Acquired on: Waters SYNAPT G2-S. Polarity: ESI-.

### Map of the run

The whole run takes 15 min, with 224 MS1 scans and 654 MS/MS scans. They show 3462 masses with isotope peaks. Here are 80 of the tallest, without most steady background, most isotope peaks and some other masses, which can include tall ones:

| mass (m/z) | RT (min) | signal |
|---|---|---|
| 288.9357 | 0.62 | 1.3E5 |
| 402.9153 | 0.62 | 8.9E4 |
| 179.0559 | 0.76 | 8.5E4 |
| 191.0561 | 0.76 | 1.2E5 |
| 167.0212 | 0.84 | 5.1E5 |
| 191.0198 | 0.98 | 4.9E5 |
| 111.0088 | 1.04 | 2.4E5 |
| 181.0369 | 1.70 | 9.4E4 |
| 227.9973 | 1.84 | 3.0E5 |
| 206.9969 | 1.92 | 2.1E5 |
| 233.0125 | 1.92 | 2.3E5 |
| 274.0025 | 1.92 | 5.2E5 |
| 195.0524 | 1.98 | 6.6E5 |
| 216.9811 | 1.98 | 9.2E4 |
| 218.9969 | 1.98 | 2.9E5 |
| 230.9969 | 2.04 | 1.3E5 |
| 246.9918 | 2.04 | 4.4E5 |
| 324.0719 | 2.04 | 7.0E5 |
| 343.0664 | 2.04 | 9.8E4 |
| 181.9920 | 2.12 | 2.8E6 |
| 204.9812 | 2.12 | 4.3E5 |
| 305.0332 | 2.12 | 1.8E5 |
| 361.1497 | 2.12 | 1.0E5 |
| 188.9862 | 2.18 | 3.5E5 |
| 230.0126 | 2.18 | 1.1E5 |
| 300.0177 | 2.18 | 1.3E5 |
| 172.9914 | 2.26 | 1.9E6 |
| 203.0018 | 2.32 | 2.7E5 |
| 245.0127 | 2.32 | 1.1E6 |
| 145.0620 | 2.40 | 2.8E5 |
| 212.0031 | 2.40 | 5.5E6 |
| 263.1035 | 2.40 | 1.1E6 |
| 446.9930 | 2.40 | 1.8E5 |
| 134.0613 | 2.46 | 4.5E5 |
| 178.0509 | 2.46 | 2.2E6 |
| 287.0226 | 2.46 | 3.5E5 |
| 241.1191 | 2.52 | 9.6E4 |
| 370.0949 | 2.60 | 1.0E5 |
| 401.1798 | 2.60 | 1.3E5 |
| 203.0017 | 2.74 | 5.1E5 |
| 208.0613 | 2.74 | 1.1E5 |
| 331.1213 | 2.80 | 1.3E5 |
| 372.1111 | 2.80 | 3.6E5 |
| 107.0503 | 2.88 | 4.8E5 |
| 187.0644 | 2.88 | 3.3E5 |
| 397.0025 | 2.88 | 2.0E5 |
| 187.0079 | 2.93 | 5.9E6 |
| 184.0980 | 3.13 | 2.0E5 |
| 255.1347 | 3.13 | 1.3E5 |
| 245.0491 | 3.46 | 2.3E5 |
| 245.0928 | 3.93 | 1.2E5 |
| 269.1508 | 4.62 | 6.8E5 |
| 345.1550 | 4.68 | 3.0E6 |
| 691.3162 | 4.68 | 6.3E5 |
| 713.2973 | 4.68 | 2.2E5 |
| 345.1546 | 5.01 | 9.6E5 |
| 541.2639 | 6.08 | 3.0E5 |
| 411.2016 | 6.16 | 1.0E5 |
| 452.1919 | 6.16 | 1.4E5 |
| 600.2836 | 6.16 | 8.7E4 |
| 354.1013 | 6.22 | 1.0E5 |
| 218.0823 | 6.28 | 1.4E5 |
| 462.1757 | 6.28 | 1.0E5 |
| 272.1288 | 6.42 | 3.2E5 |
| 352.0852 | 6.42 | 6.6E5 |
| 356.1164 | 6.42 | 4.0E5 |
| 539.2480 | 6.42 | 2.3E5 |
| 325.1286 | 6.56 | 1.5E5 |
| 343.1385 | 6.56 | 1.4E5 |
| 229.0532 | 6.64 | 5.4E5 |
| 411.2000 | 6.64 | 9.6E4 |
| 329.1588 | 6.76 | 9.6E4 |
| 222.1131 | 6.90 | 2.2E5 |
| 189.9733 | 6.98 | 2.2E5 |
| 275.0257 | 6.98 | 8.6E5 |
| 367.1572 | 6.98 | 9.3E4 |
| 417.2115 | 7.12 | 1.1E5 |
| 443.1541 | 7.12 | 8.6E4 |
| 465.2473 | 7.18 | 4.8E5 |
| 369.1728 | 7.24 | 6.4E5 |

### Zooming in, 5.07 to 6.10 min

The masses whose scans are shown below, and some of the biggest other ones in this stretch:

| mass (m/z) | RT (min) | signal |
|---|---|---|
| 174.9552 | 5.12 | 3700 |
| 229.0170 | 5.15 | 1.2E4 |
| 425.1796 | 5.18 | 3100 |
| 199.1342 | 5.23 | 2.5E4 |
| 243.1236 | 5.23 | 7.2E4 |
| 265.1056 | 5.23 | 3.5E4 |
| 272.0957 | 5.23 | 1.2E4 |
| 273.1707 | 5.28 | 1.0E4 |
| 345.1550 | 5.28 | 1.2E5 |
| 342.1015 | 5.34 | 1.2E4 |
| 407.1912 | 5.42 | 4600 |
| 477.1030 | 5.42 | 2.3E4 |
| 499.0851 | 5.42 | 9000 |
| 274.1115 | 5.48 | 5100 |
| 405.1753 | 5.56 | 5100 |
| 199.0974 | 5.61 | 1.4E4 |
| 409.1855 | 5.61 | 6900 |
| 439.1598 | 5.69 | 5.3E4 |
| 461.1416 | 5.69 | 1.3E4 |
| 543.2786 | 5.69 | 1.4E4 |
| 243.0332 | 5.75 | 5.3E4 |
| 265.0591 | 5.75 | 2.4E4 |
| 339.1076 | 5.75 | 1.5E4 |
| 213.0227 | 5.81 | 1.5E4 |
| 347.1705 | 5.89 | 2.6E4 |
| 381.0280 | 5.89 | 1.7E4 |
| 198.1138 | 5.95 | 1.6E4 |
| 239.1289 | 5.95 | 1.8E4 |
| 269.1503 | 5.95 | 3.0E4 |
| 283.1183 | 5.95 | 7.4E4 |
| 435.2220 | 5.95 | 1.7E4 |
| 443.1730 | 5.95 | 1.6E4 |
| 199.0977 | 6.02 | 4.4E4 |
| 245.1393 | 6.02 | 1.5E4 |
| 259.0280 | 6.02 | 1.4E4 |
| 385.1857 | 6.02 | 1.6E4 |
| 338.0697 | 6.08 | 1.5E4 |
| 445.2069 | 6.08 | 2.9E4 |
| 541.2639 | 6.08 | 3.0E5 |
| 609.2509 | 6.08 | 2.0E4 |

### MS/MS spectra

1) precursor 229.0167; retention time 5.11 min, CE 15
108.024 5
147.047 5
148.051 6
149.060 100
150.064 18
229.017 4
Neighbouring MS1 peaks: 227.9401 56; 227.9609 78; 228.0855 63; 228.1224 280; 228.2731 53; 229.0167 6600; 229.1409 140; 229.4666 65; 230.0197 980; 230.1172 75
Ion C9H9O5S-, likely [M-H]- of C9H10O5S; structure open. Class: Organic sulfuric acids and derivatives. A better scan would help confirm this.
Assigned peaks:
149.060 C9H9O2-
229.017 C9H9O5S- (precursor)
Structure candidates for C9H10O5S [M-H]-, most likely first:
[2-hydroxy-5-(prop-2-en-1-yl)phenyl]oxidanesulfonic acid, C=CCc1ccc(O)c(OS(=O)(=O)O)c1, p=0.28
4-allylpyrocatechol sulfate, C=CCc1ccc(OS(=O)(=O)O)c(O)c1, p=0.13
none of these, p=0.59

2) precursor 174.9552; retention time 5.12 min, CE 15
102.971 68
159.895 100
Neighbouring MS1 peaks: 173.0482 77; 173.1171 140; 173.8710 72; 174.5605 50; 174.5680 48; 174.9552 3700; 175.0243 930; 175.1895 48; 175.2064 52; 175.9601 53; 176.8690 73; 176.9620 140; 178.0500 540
Ion formula CH5O6P2-; adduct and structure open. A better scan would help confirm this. Some main peaks are unassigned, so the spectrum may be mixed.

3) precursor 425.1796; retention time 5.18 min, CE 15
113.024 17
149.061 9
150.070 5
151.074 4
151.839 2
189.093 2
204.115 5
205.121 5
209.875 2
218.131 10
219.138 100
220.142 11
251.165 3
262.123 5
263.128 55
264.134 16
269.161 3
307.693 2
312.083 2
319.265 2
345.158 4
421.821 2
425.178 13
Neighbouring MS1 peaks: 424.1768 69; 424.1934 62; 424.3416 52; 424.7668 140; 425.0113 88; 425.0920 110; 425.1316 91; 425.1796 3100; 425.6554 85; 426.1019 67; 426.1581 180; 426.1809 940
Ion C21H29O9-, likely [M-H]- of C21H30O9; structure open.
Assigned peaks:
113.024 C5H5O3-
149.061 C9H9O2-
219.138 C14H19O2-
263.128 C15H19O4-
425.178 C21H29O9- (precursor)
Structure candidates for C21H30O9 [M-H]-, most likely first:
gamma-CEHC Glc, Cc1c(OC2OC(CO)C(O)C(O)C2O)cc2c(c1C)OC(C)(CCC(=O)O)CC2, p=0.44
none of these, p=0.56

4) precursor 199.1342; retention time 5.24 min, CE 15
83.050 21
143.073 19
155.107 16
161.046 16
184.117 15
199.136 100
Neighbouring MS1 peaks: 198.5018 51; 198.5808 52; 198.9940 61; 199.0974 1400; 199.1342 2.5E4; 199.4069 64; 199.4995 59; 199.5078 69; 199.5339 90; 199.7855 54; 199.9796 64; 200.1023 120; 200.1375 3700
Ion formula C11H19O3-; adduct and structure open.

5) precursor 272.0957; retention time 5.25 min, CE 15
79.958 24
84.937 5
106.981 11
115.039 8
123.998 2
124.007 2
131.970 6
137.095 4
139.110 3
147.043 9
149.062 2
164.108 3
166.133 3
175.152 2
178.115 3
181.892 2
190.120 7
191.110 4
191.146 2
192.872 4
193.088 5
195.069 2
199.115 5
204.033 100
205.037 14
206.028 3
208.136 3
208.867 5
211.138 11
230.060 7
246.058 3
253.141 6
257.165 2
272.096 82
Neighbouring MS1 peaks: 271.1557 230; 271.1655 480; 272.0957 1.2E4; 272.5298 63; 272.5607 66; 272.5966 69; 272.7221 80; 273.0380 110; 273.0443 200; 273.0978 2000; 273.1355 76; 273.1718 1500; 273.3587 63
Losses from the precursor: C5H8 to 204.033. Ranked ion formulas (unconfirmed): C12H18NO4S-, score 0.58. Top candidate: [M-H]- of C12H19NO4S. Assuming C12H18NO4S-: assigned ions: 204.033 C7H10NO4S-, 193.088 C11H13O3-, 191.110 C12H15O2-, 115.039 C5H7O3-, 106.981 C2H3O3S-. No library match.

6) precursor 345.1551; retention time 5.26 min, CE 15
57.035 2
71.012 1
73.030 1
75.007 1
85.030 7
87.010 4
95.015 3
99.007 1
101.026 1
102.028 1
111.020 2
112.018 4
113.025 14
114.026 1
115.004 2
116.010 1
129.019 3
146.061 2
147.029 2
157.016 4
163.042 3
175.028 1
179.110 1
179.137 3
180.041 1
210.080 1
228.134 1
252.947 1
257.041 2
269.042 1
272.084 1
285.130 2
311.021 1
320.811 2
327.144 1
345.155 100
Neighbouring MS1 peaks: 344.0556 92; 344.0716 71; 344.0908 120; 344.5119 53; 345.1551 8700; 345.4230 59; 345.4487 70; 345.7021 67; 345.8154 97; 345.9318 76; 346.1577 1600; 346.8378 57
Ion C16H25O8-, likely [M-H]- of C16H26O8; structure open.
Assigned peaks:
57.035 C3H5O-
73.030 C3H5O2-
85.030 C4H5O2-
87.010 C3H3O3-
95.015 C5H3O2-
113.025 C5H5O3-
115.004 C4H3O4-
129.019 C5H5O4-
327.144 C16H23O7-
345.155 C16H25O8- (precursor)

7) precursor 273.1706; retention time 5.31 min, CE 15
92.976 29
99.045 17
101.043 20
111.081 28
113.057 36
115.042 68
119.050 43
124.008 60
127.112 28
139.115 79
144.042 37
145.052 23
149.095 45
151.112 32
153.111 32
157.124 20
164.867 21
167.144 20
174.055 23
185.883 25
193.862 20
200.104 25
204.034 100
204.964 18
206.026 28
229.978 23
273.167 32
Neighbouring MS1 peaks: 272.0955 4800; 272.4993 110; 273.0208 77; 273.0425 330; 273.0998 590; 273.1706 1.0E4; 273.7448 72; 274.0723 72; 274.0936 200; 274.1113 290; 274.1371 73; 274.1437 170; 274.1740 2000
Ion formula C14H25O5-; adduct and structure open. A better scan would help confirm this. Some main peaks are unassigned, so the spectrum may be mixed.

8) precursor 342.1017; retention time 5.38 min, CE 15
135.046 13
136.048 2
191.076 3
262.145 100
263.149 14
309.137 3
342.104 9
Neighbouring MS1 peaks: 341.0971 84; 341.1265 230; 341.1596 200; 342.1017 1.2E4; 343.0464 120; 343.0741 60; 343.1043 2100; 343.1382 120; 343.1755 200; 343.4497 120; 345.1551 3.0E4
Ion formula probably C15H20NO6S-.
Assigned peaks:
135.046 C8H7O2-
262.145 C15H20NO3-
342.104 C15H20NO6S- (precursor)
Structure candidates for C15H21NO6S [M-H]-, most likely first:
O=C(CCCCc1ccc(O)c(OS(=O)(=O)O)c1)N1CCCC1 (in silico), p=0.14
none of these, p=0.86

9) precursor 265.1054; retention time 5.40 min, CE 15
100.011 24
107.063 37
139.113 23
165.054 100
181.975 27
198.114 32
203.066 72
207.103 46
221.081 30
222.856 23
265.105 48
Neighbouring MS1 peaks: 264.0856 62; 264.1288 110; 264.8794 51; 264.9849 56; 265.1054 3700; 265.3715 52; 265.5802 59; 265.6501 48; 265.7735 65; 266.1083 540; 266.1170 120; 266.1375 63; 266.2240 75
Ion formula C12H18NaO5-; adduct and structure open. Another ion of the same compound would help confirm this.

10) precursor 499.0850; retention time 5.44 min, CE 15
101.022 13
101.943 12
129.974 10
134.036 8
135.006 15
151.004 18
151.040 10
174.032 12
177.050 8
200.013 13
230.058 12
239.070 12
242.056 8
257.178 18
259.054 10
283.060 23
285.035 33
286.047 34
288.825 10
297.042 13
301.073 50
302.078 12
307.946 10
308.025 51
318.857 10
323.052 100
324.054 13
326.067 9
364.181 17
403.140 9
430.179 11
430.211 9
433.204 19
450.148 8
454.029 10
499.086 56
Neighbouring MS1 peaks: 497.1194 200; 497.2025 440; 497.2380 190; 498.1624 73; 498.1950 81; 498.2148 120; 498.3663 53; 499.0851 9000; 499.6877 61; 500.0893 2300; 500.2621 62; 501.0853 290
Ion C22H20NaO12-, likely [M+Na-2H]- of C22H22O12; structure open. Another ion of the same compound would help confirm this.
Assigned peaks:
101.022 C2H6NaO3-
135.006 C5H4NaO3-
151.040 C8H7O3-
301.073 C16H13O6-
323.052 C16H12NaO6-
499.086 C22H20NaO12- (precursor)

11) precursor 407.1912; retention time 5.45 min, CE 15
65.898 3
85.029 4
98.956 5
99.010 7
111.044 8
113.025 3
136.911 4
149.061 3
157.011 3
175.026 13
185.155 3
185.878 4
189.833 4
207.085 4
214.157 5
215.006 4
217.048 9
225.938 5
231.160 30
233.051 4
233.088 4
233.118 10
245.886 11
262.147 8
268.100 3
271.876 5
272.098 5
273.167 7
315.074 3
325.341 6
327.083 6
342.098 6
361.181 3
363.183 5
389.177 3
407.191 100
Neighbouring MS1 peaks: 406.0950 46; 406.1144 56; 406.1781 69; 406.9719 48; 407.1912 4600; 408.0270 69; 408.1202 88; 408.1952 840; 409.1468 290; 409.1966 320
Ion formula probably C18H31O10-.

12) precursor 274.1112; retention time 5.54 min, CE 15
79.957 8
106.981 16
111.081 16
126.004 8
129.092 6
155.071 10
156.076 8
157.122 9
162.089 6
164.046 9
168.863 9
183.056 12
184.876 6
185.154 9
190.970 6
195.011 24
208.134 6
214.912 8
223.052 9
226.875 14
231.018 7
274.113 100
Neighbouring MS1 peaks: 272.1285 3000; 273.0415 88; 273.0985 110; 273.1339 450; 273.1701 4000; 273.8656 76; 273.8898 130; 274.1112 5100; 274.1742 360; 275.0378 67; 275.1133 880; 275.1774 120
Ranked ion formulas (unconfirmed): C12H20NO4S-, score 0.10. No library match.

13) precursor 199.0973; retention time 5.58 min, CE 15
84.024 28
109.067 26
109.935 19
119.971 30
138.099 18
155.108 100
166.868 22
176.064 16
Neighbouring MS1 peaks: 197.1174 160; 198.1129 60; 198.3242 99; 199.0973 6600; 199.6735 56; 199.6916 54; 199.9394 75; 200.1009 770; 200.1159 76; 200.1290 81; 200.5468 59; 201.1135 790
Ion C10H15O4-, likely [M-H]- of C10H16O4; structure open. Some main peaks are unassigned, so the spectrum may be mixed.

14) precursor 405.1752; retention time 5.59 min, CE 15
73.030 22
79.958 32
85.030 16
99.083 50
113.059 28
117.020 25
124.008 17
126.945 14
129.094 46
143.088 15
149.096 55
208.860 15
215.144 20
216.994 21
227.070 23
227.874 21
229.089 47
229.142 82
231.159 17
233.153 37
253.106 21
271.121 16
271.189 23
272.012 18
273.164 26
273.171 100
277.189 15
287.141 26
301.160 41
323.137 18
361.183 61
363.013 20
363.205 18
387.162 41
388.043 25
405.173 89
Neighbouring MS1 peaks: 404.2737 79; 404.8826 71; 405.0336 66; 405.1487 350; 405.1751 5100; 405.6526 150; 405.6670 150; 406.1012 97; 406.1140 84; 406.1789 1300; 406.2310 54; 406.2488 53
Ranked ion formulas (unconfirmed): C20H23F2N4O3-, score 0.72. Top candidate: [M-H]- of C20H24F2N4O3. Assuming C20H23F2N4O3-: assigned ions: 387.162 C20H21F2N4O2-, 361.183 C19H23F2N4O-, 287.141 C16H19N2O3-, 227.070 C15H9F2-, 215.144 C15H19O-, 149.096 C10H13O-, 99.083 C6H11O-, 85.030 C4H5O2-, 73.030 C3H5O2-. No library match.

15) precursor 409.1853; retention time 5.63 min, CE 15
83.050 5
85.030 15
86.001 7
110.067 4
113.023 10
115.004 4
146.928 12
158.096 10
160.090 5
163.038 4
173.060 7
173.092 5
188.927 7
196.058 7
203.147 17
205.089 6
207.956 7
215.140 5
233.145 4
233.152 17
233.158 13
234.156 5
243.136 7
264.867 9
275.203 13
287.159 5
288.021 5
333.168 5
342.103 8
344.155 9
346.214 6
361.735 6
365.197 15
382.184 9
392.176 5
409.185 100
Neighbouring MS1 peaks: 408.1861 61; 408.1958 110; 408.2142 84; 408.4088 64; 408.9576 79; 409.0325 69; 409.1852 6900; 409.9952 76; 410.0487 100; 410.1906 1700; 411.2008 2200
Ion formula probably C21H29O8-.

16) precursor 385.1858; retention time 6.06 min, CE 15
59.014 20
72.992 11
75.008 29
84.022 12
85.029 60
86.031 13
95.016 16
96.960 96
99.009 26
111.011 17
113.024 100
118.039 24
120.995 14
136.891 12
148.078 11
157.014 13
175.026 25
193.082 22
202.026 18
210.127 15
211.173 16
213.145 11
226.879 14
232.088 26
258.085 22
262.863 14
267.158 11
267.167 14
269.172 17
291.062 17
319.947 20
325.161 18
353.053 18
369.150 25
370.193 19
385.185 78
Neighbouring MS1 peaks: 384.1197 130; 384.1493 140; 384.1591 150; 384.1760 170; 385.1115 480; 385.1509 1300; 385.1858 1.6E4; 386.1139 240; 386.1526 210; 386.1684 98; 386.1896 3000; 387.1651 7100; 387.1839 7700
Ion formula probably C19H29O8-. Some main peaks are unassigned, so the spectrum may be mixed.

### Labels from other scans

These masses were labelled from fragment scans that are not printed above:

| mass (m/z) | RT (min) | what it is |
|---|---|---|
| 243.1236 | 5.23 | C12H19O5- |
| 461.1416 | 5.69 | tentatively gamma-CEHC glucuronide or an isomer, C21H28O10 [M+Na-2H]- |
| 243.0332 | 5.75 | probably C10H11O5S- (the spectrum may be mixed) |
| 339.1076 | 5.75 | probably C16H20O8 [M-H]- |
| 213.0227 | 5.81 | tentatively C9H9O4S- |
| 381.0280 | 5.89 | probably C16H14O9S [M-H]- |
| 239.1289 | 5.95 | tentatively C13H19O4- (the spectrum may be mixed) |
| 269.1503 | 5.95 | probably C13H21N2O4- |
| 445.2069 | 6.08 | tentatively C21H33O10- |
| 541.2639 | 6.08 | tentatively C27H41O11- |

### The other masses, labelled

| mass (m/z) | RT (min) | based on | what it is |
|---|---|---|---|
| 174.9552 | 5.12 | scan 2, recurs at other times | probably CH5O6P2- (the spectrum may be mixed) (perhaps background, or a peak's tail) |
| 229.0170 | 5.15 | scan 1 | probably C9H10O5S [M-H]- |
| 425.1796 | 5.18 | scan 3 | probably C21H30O9 [M-H]- |
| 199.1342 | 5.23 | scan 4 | probably C11H19O3- |
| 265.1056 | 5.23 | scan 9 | probably C12H18NaO5- |
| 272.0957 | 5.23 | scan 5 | no label |
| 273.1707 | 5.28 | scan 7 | probably C14H25O5- (the spectrum may be mixed) |
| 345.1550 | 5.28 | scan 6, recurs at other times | probably C16H26O8 [M-H]- (perhaps background, or a peak's tail) |
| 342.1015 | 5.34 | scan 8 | tentatively C15H20NO6S- |
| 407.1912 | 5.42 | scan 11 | tentatively C18H31O10- |
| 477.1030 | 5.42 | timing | probably [M-H]- of the molecule that gives 499.0851 (C22H22O12) |
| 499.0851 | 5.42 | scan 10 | probably C22H22O12 [M+Na-2H]- |
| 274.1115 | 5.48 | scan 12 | no label |
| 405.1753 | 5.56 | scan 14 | no label |
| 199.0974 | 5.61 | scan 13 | probably C10H16O4 [M-H]- (the spectrum may be mixed) |
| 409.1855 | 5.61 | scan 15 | tentatively C21H29O8- |
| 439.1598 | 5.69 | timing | probably [M-H]- of the molecule that gives 461.1416 (tentatively gamma-CEHC glucuronide or an isomer) |
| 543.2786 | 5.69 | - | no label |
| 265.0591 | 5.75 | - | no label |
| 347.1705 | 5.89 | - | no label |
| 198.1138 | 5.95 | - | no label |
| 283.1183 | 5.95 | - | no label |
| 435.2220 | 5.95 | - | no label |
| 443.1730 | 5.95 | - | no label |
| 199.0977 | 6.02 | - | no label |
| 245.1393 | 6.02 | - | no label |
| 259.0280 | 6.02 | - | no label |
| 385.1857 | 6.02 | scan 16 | tentatively C19H29O8- (the spectrum may be mixed) |
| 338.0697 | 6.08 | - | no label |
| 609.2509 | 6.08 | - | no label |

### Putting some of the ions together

- At 5.42 min, 2 masses probably come from one molecule, C22H22O12: 499.0851 [M+Na-2H]- and 477.1030 [M-H]-.
- At 5.69 min, 2 masses probably come from one molecule, tentatively gamma-CEHC glucuronide or an isomer (C21H28O10): 461.1416 [M+Na-2H]- and 439.1598 [M-H]-.